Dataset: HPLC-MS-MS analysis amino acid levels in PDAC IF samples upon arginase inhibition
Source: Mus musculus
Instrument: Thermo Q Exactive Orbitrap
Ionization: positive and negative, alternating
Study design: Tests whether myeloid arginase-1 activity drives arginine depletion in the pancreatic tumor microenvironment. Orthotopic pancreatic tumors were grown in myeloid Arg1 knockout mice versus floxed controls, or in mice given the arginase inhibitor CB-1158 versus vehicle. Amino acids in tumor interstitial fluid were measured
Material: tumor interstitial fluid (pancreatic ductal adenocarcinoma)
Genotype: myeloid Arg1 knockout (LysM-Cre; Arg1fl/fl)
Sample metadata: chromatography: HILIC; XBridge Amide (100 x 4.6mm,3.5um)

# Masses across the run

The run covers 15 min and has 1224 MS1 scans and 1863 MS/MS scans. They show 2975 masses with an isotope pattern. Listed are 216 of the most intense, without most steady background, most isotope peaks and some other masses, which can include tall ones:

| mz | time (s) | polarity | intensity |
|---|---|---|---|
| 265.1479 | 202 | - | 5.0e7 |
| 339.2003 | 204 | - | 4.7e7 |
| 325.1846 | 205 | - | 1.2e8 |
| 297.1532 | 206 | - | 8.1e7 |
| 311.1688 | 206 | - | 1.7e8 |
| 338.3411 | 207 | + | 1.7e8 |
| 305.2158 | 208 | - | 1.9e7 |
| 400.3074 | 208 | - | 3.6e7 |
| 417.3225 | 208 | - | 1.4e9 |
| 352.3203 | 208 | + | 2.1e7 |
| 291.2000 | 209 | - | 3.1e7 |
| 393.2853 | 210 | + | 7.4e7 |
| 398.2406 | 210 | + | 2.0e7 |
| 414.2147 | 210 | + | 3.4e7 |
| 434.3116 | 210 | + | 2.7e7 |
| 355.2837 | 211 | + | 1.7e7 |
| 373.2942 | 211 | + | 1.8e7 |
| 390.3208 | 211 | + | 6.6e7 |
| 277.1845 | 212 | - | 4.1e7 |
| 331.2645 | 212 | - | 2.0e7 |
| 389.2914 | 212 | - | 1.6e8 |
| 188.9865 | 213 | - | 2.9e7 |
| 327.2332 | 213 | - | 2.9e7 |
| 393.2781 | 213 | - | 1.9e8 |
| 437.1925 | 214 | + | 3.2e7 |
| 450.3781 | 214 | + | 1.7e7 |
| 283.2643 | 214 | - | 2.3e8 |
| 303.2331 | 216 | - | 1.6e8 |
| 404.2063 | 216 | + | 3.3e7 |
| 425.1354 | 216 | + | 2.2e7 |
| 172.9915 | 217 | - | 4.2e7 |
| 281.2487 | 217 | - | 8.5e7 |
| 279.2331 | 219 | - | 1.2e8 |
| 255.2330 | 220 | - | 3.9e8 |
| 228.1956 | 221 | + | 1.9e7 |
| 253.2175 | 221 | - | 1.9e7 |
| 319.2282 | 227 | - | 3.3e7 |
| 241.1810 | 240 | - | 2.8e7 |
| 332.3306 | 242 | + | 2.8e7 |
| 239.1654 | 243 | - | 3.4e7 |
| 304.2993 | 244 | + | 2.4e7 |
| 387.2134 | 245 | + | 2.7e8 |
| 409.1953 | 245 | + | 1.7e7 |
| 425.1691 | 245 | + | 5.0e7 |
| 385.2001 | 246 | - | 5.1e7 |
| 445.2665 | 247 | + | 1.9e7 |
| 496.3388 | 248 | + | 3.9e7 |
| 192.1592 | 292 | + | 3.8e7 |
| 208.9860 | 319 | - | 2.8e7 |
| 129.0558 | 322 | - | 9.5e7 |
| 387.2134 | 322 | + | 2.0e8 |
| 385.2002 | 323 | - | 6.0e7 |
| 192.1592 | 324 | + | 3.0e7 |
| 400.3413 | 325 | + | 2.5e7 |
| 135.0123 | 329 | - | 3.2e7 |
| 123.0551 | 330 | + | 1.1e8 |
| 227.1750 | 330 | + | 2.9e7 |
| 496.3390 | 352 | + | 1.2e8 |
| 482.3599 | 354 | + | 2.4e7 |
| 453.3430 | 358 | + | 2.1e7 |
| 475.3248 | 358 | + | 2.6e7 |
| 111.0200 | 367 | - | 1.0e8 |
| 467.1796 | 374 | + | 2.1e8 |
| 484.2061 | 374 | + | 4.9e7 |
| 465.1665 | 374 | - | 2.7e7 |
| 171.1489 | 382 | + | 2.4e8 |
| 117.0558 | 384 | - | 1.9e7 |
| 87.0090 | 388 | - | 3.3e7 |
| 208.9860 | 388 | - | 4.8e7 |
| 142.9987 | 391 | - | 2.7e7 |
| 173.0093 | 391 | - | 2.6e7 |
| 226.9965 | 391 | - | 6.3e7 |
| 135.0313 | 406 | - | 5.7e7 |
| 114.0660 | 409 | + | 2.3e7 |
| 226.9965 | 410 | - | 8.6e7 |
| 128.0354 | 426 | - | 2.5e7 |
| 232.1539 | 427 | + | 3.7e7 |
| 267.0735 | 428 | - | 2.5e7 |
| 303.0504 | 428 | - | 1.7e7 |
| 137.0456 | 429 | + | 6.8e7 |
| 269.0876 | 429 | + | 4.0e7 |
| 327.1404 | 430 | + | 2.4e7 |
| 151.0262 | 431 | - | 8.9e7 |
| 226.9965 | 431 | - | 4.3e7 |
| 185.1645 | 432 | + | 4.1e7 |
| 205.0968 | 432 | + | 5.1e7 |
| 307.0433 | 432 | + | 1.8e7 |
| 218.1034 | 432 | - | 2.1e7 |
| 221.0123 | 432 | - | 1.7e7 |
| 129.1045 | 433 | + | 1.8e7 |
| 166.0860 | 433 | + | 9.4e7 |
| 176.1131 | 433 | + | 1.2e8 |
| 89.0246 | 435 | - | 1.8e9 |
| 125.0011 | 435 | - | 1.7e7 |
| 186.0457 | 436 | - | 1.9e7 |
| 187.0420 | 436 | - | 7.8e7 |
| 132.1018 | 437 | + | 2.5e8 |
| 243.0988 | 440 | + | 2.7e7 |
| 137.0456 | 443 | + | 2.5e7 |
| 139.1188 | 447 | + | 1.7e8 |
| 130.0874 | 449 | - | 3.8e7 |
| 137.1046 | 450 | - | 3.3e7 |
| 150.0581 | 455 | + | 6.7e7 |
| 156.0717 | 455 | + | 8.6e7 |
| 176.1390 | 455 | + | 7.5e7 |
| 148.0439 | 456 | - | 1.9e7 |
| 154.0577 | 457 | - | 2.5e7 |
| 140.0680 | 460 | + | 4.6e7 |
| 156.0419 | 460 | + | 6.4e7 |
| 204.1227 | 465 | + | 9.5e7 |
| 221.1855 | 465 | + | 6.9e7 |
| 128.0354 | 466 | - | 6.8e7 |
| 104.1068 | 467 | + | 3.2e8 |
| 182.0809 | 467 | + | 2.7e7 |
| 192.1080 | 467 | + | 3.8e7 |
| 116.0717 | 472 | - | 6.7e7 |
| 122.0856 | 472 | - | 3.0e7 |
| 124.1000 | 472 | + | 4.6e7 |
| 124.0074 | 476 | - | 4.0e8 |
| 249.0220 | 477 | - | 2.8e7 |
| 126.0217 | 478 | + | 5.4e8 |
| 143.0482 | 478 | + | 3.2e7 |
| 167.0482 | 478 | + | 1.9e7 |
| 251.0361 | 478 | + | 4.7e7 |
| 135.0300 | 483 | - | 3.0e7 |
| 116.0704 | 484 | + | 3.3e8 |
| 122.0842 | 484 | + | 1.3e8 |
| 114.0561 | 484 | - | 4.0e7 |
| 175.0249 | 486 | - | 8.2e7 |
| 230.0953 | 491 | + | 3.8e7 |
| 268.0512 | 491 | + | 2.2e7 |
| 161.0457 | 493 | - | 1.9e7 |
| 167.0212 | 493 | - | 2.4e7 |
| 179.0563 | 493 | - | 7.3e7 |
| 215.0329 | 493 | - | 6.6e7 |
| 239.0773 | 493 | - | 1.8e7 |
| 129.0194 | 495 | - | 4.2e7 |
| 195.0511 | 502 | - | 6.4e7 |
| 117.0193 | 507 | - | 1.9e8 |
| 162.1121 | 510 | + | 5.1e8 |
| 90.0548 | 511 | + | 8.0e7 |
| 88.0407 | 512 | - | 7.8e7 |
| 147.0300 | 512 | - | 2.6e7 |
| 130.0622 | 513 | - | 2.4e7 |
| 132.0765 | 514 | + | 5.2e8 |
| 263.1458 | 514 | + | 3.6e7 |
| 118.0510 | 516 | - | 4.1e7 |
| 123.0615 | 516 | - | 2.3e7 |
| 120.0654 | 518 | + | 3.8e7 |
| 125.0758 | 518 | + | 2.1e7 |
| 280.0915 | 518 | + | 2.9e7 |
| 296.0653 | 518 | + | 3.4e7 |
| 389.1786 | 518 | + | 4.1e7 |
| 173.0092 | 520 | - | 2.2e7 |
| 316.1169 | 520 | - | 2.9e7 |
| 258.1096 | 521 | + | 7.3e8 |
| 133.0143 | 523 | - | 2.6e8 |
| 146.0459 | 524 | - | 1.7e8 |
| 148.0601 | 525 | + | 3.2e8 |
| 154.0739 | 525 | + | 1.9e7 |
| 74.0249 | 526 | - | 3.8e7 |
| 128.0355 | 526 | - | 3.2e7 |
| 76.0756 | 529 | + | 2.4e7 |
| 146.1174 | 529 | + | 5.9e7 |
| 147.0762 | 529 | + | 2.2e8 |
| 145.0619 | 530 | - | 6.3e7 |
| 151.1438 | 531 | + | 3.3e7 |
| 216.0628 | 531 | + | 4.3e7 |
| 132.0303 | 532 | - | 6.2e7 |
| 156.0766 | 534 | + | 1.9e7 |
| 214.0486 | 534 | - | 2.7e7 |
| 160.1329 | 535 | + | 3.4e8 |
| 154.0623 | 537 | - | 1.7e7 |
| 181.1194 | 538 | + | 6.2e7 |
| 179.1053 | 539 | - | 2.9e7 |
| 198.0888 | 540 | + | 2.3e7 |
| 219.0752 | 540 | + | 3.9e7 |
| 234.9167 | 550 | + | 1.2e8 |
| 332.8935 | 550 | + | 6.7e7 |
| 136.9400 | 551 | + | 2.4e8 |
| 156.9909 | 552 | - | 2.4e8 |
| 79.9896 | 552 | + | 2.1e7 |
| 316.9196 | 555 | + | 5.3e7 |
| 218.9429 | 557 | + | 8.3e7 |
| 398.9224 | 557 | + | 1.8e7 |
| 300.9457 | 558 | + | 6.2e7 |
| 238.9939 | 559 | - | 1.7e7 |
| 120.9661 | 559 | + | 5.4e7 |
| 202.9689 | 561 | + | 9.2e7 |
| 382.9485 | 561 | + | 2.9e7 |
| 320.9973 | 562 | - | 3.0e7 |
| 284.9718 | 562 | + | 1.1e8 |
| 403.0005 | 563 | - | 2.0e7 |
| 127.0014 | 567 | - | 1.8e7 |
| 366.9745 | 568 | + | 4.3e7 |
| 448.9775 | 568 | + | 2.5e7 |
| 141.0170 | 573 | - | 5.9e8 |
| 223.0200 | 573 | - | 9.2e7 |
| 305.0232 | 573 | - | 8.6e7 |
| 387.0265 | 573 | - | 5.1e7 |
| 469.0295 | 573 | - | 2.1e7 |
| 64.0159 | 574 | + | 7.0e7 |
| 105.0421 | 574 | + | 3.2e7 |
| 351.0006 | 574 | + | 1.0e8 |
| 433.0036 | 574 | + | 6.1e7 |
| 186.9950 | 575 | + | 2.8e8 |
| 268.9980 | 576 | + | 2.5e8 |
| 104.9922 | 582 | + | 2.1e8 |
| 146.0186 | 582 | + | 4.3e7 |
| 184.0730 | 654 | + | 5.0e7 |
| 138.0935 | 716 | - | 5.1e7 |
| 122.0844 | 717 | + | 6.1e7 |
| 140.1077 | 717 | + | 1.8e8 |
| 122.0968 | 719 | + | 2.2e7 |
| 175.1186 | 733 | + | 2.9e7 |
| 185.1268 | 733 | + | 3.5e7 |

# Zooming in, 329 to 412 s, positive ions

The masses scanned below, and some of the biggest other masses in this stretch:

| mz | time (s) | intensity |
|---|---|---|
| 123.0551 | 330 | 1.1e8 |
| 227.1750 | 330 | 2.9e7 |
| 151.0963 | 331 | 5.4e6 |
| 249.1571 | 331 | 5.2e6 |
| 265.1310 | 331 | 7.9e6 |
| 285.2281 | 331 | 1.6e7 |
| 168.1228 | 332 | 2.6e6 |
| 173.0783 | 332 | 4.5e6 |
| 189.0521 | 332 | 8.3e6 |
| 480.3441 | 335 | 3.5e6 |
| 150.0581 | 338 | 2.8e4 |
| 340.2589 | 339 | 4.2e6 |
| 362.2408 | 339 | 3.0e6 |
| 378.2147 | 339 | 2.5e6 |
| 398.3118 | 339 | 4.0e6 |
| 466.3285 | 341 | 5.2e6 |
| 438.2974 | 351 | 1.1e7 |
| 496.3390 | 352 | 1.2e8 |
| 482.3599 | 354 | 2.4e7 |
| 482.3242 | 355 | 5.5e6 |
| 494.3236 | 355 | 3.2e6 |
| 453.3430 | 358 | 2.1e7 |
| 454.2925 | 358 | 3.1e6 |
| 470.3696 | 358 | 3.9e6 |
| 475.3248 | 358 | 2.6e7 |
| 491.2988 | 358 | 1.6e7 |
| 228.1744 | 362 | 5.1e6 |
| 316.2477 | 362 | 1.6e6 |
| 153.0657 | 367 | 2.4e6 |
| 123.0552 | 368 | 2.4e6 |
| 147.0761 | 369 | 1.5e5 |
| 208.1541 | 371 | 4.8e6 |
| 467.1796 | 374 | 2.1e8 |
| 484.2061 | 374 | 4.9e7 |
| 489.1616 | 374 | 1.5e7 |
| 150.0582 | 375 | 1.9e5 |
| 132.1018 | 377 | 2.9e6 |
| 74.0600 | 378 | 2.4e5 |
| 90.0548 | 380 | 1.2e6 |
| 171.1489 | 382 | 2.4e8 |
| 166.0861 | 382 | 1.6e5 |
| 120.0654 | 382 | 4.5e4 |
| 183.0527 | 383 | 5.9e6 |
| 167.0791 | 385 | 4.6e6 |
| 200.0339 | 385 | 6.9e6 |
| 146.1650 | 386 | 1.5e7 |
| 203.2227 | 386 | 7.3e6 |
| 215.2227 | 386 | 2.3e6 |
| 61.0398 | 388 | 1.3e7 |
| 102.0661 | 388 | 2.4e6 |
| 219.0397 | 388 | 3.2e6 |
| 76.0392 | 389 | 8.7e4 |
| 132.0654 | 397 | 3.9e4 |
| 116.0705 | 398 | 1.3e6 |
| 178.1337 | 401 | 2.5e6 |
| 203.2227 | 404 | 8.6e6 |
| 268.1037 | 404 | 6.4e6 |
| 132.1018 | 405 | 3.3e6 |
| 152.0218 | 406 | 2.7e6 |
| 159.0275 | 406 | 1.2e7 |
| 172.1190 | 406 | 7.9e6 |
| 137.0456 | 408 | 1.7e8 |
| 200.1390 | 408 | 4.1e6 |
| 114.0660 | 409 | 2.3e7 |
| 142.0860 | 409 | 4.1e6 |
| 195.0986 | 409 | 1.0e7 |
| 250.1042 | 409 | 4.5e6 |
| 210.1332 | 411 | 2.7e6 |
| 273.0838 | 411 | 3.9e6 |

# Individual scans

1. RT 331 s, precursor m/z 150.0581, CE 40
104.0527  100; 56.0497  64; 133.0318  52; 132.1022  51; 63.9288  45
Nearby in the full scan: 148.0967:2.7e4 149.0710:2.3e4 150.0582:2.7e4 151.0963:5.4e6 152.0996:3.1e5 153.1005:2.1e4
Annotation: [M+H]+ of C5H11NO2S; a weak lead is Methionine, CSCCC(N)C(=O)O or something close to it. Estimated probability 0.52.
Structure candidates for C5H11NO2S [M+H]+, most likely first: 0.48 Methionine, CSCCC(N)C(=O)O; 0.52 other
Peaks: 56.0497 C3H6N+ loss of C2H6O2S; 104.0527 C4H10NS+ loss of CH2O2; 133.0318 C5H9O2S+ loss of NH3

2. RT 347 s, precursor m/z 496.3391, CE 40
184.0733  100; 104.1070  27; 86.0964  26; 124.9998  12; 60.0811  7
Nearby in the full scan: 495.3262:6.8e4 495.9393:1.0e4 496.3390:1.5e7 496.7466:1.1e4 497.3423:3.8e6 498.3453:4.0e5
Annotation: Lipid: LPC 16:0 (C24H50NO7P, [M+H]+).
Peaks: 60.0811 C3H10N+; 86.0964 C5H12N+; 104.1070 C5H14NO+; 124.9998 C2H6O4P+; 184.0733 C5H15NO4P+

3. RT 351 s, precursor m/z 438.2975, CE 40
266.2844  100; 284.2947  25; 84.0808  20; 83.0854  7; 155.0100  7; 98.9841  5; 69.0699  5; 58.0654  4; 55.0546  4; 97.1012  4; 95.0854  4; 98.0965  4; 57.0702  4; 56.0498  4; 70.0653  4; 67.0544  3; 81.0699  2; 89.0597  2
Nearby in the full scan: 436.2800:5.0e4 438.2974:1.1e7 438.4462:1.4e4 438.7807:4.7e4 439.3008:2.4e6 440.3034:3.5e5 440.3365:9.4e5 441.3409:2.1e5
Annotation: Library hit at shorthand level: LPE O-16:1 | C21H44NO6P | [M+H]+.
Peaks: 70.0653 C4H8N+; 81.0699 C6H9+; 83.0854 C6H11+; 84.0808 C5H10N+; 95.0854 C7H11+; 97.1012 C7H13+; 98.0965 C6H12N+; 98.9841 H4O4P+; 155.0100 C3H8O5P+; 266.2844 C18H36N+; 284.2947 C18H38NO+

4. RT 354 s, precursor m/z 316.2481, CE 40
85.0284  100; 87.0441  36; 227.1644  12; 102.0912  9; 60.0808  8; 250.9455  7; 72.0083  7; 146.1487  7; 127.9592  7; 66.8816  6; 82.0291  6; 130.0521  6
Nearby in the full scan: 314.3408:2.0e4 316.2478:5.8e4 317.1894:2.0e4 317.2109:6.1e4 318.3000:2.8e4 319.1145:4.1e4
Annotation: The ion is C17H34NO4+. Estimated probability 1.00.
Peaks: 60.0808 C3H10N+; 72.0083 C2H2NO2+; 82.0291 C4H4NO+; 85.0284 C4H5O2+; 87.0441 C4H7O2+; 102.0912 C5H12NO+; 227.1644 C13H23O3+ loss of C4H11NO

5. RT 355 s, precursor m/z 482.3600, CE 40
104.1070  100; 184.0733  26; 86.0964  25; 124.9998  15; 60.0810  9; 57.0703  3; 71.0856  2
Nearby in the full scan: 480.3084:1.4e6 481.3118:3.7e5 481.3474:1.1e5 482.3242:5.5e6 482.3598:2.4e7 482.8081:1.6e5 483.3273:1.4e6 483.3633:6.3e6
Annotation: C24H52NO6P, seen as [M+H]+: LPC O-16:0.
Peaks: 57.0703 C4H9+; 60.0810 C3H10N+; 71.0856 C5H11+; 86.0964 C5H12N+; 104.1070 C5H14NO+; 124.9998 C2H6O4P+; 184.0733 C5H15NO4P+

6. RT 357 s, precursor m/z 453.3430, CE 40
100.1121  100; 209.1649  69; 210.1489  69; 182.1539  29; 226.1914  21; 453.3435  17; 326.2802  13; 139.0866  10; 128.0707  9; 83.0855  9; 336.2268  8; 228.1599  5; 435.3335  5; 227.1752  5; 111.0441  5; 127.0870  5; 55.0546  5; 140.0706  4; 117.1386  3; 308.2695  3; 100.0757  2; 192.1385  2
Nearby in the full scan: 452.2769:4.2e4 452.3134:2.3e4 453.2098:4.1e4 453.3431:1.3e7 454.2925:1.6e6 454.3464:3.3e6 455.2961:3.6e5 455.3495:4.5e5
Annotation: The ion is C24H45N4O4+. Estimated probability 0.99. Class: Lactams.
Peaks: 55.0546 C4H7+; 83.0855 C6H11+; 100.1121 C6H14N+; 111.0441 C6H7O2+; 127.0870 C6H11N2O+; 128.0707 C6H10NO2+; 139.0866 C7H11N2O+; 140.0706 C7H10NO2+; 182.1539 C11H20NO+; 209.1649 C12H21N2O+; 210.1489 C12H20NO2+; 226.1914 C12H24N3O+; 227.1752 C12H23N2O2+; 228.1599 C12H22NO3+; 326.2802 C18H36N3O2+; 435.3335 C24H43N4O3+ loss of H2O; 453.3435 precursor

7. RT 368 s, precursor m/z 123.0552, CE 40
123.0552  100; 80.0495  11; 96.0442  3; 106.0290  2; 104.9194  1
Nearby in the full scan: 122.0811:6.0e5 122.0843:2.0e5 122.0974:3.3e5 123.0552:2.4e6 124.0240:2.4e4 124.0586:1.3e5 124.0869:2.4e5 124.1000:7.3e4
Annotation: [M+H]+ of C6H6N2O, probably Nicotinamide, NC(=O)c1cccnc1. Estimated probability 0.87.
Structure candidates for C6H6N2O [M+H]+, most likely first: 0.87 Nicotinamide, NC(=O)c1cccnc1; 0.13 other
Peaks: 80.0495 C5H6N+ loss of HNCO; 96.0442 C5H6NO+ loss of HCN; 106.0290 C6H4NO+ loss of NH3; 123.0552 precursor

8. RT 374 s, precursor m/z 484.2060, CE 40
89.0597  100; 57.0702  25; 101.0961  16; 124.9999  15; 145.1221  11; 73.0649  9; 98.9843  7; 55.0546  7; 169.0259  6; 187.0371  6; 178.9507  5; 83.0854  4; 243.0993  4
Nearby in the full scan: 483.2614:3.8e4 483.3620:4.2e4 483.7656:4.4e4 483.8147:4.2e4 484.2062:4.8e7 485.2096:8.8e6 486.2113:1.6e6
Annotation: C16H40NO11P2+; most likely C16H36O11P2 as [M+NH4]+. No structure assigned. Estimated probability 0.93. Class: Organic phosphoric acids and derivatives.
Structure candidates for C16H36O11P2 [M+NH4]+, most likely first: 0.21 CCCCOCCOCCOP(=O)(O)OP(=O)(O)OCCOCCOCCCC (in silico); 0.79 other
Peaks: 55.0546 C4H7+; 57.0702 C4H9+; 73.0649 C4H9O+; 89.0597 C4H9O2+; 98.9843 H4O4P+; 101.0961 C6H13O+; 124.9999 C2H6O4P+; 145.1221 C8H17O2+; 169.0259 C4H10O5P+; 187.0371 C4H12O6P+

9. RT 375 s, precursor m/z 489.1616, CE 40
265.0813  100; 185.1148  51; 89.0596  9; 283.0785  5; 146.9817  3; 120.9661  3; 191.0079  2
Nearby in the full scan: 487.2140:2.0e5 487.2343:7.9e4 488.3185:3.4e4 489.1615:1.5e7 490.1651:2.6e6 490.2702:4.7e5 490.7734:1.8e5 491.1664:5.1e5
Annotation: Appears at about the same time as scan 8, and together they fit one molecule, C16H36O11P2, as [M+NH4]+ there and [M+Na]+ here. The ion is then C16H36NaO11P2+.
Structure candidates for C16H36O11P2 [M+Na]+, most likely first: 0.21 CCCCOCCOCCOP(=O)(O)OP(=O)(O)OCCOCCOCCCC (in silico); 0.79 other
Peaks: 89.0596 C4H9O2+; 185.1148 C8H18NaO3+; 265.0813 C8H19NaO6P+

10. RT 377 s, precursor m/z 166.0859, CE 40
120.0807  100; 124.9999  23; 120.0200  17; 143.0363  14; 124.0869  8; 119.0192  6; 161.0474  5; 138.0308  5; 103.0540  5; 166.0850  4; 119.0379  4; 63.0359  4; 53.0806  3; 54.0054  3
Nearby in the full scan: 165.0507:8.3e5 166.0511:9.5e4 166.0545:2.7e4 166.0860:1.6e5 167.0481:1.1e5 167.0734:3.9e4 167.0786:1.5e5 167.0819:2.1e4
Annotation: C9H12NO2+; most likely C9H11NO2 as [M+H]+. No structure assigned. Estimated probability 0.87.
Structure candidates for C9H11NO2 [M+H]+, most likely first: 0.13 Phenylalanine, NC(Cc1ccccc1)C(=O)O; 0.87 other
Peaks: 103.0540 C8H7+ loss of CH5NO2; 120.0200 C7H4O2+•; 120.0807 C8H10N+ loss of CH2O2; 166.0850 precursor

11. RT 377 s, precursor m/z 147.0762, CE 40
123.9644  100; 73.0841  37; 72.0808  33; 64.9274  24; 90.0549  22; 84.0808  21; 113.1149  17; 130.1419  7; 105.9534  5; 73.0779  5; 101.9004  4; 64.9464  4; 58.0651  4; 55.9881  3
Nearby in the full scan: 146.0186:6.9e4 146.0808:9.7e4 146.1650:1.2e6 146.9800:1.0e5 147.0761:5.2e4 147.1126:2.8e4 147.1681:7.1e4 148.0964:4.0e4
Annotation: The ion is C5H11N2O3+. Much of the strong signal is not assigned to this ion. The spectrum may be mixed.

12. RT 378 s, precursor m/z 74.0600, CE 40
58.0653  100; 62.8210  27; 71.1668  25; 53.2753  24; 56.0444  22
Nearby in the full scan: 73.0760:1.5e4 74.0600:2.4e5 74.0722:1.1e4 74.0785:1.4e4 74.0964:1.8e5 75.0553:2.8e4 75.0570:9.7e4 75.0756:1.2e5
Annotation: The ion is C3H8NO+. A better scan would help confirm this.

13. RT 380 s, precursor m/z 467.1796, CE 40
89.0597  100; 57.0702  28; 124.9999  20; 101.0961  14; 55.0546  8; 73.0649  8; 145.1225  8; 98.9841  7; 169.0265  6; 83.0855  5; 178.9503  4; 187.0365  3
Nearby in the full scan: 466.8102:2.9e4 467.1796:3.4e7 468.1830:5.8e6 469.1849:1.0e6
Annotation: Appears at about the same time as scan 8, and the two masses fit one molecule, C16H36O11P2, as [M+NH4]+ there and [M+H]+ here. So this ion is probably C16H37O11P2+.
Structure candidates for C16H36O11P2 [M+H]+, most likely first: 0.20 CCCCOCCOCCOP(=O)(O)OP(=O)(O)OCCOCCOCCCC (in silico); 0.80 other
Peaks: 55.0546 C4H7+; 57.0702 C4H9+; 73.0649 C4H9O+; 83.0855 C6H11+; 89.0597 C4H9O2+; 98.9841 H4O4P+; 101.0961 C6H13O+; 124.9999 C2H6O4P+; 145.1225 C8H17O2+; 169.0265 C4H10O5P+

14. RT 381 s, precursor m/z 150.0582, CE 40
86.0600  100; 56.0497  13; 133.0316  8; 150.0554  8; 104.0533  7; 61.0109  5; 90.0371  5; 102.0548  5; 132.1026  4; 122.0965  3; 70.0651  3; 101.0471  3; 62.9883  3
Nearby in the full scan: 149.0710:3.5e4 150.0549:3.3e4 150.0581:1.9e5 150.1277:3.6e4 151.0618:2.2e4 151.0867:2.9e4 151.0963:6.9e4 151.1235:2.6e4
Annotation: [M+H]+ of C5H11NO2S; best candidate, uncertain: Methionine, CSCCC(N)C(=O)O. Estimated probability 0.56.
Structure candidates for C5H11NO2S [M+H]+, most likely first: 0.56 Methionine, CSCCC(N)C(=O)O; 0.44 other
Peaks: 56.0497 C3H6N+ loss of C2H6O2S; 61.0109 C2H5S+ loss of C3H7NO2; 86.0600 C4H8NO+ loss of CH4OS; 90.0371 C3H8NS+ loss of C2H4O2; 102.0548 C4H8NO2+ loss of CH4S; 104.0533 C4H10NS+ loss of CH2O2; 133.0316 C5H9O2S+ loss of NH3

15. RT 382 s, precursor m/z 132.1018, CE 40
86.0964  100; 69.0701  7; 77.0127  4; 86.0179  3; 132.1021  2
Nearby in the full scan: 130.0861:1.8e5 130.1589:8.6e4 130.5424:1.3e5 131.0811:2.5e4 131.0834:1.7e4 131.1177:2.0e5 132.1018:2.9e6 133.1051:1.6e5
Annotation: C6H14NO2+; most likely C6H13NO2 as [M+H]+. No structure assigned. Estimated probability 0.94.
Structure candidates for C6H13NO2 [M+H]+, most likely first: 0.48 Leucine, CC(C)CC(N)C(=O)O; 0.08 Isoleucine, CCC(C)C(N)C(=O)O; 0.03 Norleucine, CCCCC(N)C(=O)O; 0.41 other
Peaks: 69.0701 C5H9+ loss of CH5NO2; 86.0964 C5H12N+ loss of CH2O2; 132.1021 precursor

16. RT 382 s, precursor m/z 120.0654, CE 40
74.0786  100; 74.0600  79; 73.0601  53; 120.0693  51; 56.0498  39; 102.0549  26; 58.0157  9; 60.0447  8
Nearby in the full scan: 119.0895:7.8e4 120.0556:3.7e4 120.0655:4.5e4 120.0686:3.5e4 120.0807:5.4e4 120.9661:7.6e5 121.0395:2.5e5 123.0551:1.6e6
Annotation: Precursor loses CH2O2 to 74.0600, CH2O2 + H2O to 56.0498. By mass alone: 102.0549 C4H8NO2+, 74.0600 C3H8NO+, 60.0447 C2H6NO+, 56.0498 C3H6N+. No confident formula. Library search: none. The spectrum may be mixed.

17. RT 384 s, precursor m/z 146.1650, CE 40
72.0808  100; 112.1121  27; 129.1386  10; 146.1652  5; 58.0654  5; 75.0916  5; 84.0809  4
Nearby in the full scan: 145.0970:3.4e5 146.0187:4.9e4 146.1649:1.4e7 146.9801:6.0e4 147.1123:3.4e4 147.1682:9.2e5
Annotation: [M+H]+, C7H19N3, NCCCCNCCCN, spermidine [level 2].
Peaks: 58.0654 C3H8N+ loss of C4H12N2; 72.0808 C4H10N+ from *CCCCN; 75.0916 C3H11N2+ loss of C4H9N; 129.1386 C7H17N2+ loss of NH3; 146.1652 precursor

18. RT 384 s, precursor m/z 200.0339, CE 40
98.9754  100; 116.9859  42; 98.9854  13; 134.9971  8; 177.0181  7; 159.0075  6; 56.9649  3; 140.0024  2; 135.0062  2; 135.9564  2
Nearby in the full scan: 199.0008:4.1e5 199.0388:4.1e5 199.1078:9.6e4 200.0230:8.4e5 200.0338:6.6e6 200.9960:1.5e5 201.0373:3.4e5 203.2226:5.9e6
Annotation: Likely calcium adduct ion: CaC5H10N3O3+. Estimated probability 0.88.

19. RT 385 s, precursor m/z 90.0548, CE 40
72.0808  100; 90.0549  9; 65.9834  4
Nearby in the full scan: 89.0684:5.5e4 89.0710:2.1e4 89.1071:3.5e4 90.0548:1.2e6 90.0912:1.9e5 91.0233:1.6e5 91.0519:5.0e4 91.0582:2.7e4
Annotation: The ion is C3H8NO2+. A better scan would help confirm this. Much of the strong signal is not assigned to this ion.

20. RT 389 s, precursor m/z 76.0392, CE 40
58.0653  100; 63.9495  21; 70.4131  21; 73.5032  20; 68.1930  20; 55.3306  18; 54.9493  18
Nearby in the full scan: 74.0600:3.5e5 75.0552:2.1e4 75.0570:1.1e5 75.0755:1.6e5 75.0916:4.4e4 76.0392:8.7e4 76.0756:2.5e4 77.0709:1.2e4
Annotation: The ion is C2H6NO2+. Much of the strong signal is not assigned to this ion.

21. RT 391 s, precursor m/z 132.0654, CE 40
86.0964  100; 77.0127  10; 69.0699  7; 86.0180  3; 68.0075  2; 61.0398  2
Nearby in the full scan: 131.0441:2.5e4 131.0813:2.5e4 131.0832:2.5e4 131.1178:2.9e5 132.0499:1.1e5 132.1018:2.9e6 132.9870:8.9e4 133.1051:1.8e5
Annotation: The ion is C5H10NO3+. A better scan would help confirm this. Much of the strong signal is not assigned to this ion. The spectrum may be mixed.

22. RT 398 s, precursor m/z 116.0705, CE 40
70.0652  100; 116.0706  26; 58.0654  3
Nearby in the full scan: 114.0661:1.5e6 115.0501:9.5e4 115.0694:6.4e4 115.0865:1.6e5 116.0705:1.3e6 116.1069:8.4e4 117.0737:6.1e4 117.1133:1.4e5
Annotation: [M+H]+ of C5H9NO2; best candidate, uncertain: Proline, O=C(O)C1CCCN1. Estimated probability 0.59.
Structure candidates for C5H9NO2 [M+H]+, most likely first: 0.59 Proline, O=C(O)C1CCCN1; 0.41 other
Peaks: 70.0652 C4H8N+ loss of CH2O2; 116.0706 precursor

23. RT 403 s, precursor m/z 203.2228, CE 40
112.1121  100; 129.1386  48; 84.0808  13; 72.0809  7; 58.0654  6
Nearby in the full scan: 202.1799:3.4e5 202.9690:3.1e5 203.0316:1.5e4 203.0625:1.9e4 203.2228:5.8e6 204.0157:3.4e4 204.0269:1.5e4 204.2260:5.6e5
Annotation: The ion is C10H27N4+. Much of the strong signal is not assigned to this ion.

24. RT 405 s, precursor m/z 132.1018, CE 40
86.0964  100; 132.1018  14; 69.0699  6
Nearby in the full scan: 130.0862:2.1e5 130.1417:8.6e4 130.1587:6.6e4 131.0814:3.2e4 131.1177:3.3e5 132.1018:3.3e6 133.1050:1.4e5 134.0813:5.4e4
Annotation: [M+H]+ of C6H13NO2; a weak lead is Isoleucine, CCC(C)C(N)C(=O)O or something close to it. Estimated probability 0.53. Class: Carboxylic acids and derivatives.
Structure candidates for C6H13NO2 [M+H]+, most likely first: 0.32 Isoleucine, CCC(C)C(N)C(=O)O; 0.09 Leucine, CC(C)CC(N)C(=O)O; 0.03 Norleucine, CCCCC(N)C(=O)O; 0.56 other
Peaks: 69.0699 C5H9+ loss of CH5NO2; 86.0964 C5H12N+ loss of CH2O2; 132.1018 precursor

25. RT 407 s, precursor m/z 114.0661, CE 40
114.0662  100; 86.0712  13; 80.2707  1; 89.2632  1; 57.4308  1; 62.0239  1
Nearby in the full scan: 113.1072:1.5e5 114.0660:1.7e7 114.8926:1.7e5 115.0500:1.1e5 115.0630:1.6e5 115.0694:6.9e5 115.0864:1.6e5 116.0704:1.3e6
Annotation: C4H8N3O+; most likely C4H7N3O as [M+H]+. No structure assigned. Estimated probability 0.80.
Peaks: 86.0712 C3H8N3+ loss of CO; 114.0662 precursor

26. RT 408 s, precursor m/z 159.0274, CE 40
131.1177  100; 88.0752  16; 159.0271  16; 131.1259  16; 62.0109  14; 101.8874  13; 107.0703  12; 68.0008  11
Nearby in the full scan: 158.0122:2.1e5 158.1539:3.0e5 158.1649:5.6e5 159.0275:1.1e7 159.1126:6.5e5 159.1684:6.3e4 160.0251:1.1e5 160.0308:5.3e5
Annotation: Tentative composition C5H4N4NaO+. Another ion of the same compound would help confirm this. Much of the strong signal is not assigned to this ion.

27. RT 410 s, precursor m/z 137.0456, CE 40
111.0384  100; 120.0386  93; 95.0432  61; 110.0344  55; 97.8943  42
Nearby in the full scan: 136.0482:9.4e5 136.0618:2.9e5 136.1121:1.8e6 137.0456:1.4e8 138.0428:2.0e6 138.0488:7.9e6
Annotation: C5H5N4O+; most likely C5H4N4O as [M+H]+. No structure assigned. Much of the strong signal is not assigned to this ion.

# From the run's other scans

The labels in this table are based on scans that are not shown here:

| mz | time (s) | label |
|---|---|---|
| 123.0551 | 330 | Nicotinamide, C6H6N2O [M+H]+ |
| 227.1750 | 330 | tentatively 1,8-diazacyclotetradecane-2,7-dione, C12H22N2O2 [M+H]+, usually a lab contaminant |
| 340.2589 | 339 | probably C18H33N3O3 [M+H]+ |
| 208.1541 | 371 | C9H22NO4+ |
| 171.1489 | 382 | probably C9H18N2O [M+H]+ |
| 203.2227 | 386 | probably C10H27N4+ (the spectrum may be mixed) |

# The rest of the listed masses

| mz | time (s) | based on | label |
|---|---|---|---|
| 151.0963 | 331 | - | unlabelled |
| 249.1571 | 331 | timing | probably [M+Na]+ of the molecule that gives 227.1750 (tentatively 1,8-diazacyclotetradecane-2,7-dione), usually a lab contaminant |
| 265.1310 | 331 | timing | probably [M+K]+ of the molecule that gives 227.1750 (tentatively 1,8-diazacyclotetradecane-2,7-dione), usually a lab contaminant |
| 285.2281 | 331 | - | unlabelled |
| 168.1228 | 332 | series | probably an ethoxylated polymer, in a series 44.026 Da apart in neutral mass |
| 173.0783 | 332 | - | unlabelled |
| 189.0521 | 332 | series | probably an ethoxylated polymer, in a series 44.026 Da apart in neutral mass |
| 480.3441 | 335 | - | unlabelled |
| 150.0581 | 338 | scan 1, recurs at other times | tentatively Methionine or an isomer, C5H11NO2S [M+H]+ (perhaps background, or a peak's tail) |
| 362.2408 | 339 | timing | probably [M+Na]+ of the molecule that gives 340.2589 (C18H33N3O3) |
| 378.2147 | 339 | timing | probably [M+K]+ of the molecule that gives 340.2589 (C18H33N3O3) |
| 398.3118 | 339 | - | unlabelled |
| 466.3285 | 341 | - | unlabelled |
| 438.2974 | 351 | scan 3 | putatively LPE O-16:1, C21H44NO6P [M+H]+ |
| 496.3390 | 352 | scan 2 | LPC 16:0, C24H50NO7P [M+H]+ |
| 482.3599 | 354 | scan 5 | putatively LPC O-16:0, C24H52NO6P [M+H]+ |
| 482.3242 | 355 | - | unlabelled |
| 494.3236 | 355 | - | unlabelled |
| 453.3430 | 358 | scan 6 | C24H45N4O4+, which with 475.3248, 470.3696 and 491.2988 fits [M+H]+ of C24H44N4O4 |
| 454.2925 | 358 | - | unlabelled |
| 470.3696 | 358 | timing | probably [M+NH4]+ of the molecule that gives 453.3430 (C24H44N4O4) |
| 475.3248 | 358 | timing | probably [M+Na]+ of the molecule that gives 453.3430 (C24H44N4O4) |
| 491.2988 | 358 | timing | probably [M+K]+ of the molecule that gives 453.3430 (C24H44N4O4) |
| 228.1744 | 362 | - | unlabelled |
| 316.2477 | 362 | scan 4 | C17H34NO4+ |
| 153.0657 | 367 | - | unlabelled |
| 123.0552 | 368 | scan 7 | likely Nicotinamide, C6H6N2O [M+H]+ |
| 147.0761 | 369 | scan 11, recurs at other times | probably C5H11N2O3+ (the spectrum may be mixed) (perhaps background, or a peak's tail) |
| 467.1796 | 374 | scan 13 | probably C16H36O11P2 [M+H]+ |
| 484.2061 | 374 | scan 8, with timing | probably [M+NH4]+ of the molecule that gives 467.1796 (C16H36O11P2) |
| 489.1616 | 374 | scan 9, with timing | probably [M+Na]+ of the molecule that gives 467.1796 (C16H36O11P2) |
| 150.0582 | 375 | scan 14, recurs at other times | tentatively Methionine, C5H11NO2S [M+H]+ (perhaps background, or a peak's tail) |
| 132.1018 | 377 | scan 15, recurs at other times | probably C6H13NO2 [M+H]+ (perhaps background, or a peak's tail) |
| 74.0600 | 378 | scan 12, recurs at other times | probably C3H8NO+ (perhaps background, or a peak's tail) |
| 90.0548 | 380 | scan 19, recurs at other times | probably C3H8NO2+ (the spectrum may be mixed) (perhaps background, or a peak's tail) |
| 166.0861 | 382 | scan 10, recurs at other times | probably C9H11NO2 [M+H]+ (perhaps background, or a peak's tail) |
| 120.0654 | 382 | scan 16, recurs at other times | unlabelled (perhaps background, or a peak's tail) |
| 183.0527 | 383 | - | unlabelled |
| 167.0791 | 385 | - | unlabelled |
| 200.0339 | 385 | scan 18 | probably a calcium adduct ion |
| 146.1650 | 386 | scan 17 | putatively spermidine, C7H19N3 [M+H]+ |
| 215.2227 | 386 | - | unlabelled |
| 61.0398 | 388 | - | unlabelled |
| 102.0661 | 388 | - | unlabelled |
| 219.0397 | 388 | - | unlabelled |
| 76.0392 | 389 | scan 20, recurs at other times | probably C2H6NO2+ (the spectrum may be mixed) (perhaps background, or a peak's tail) |
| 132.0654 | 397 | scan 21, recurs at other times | probably C5H10NO3+ (the spectrum may be mixed) (perhaps background, or a peak's tail) |
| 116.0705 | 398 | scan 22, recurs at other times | tentatively Proline, C5H9NO2 [M+H]+ (perhaps background, or a peak's tail) |
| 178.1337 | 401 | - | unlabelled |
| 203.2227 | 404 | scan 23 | probably C10H27N4+ (the spectrum may be mixed) |
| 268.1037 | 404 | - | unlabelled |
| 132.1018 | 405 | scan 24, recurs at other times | tentatively Isoleucine or an isomer, C6H13NO2 [M+H]+ (perhaps background, or a peak's tail) |
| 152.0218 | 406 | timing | probably [M+K]+ of the molecule that gives 114.0660 (C4H7N3O) |
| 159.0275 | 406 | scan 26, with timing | probably [M+Na]+ of the molecule that gives 137.0456 (C5H4N4O) |
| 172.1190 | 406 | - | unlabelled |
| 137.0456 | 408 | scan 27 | probably C5H4N4O [M+H]+ (the spectrum may be mixed) |
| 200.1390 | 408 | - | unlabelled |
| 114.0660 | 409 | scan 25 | probably C4H7N3O [M+H]+ |
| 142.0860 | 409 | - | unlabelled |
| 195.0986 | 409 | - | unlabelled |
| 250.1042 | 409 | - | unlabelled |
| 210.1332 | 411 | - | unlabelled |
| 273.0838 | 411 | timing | probably [2M+H]+ of the molecule that gives 137.0456 (C5H4N4O) |

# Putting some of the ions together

- At 330 s, 3 masses probably come from one molecule, tentatively 1,8-diazacyclotetradecane-2,7-dione (C12H22N2O2), usually a lab contaminant: 227.1750 [M+H]+, 249.1571 [M+Na]+ and 265.1310 [M+K]+.
- At 339 s, 3 masses probably come from one molecule, C18H33N3O3: 340.2589 [M+H]+, 362.2408 [M+Na]+ and 378.2147 [M+K]+.
- At 358 s, 4 masses probably come from one molecule, C24H44N4O4: 453.3430 [M+H]+, 475.3248 [M+Na]+, 470.3696 [M+NH4]+ and 491.2988 [M+K]+.
- At 374 s, 3 masses probably come from one molecule, C16H36O11P2: 467.1796 [M+H]+, 489.1616 [M+Na]+ and 484.2061 [M+NH4]+.
- At 408 s, 3 masses probably come from one molecule, C5H4N4O: 137.0456 [M+H]+, 159.0275 [M+Na]+ and 273.0838 [2M+H]+.
- At 409 s, 2 masses probably come from one molecule, C4H7N3O: 114.0660 [M+H]+ and 152.0218 [M+K]+.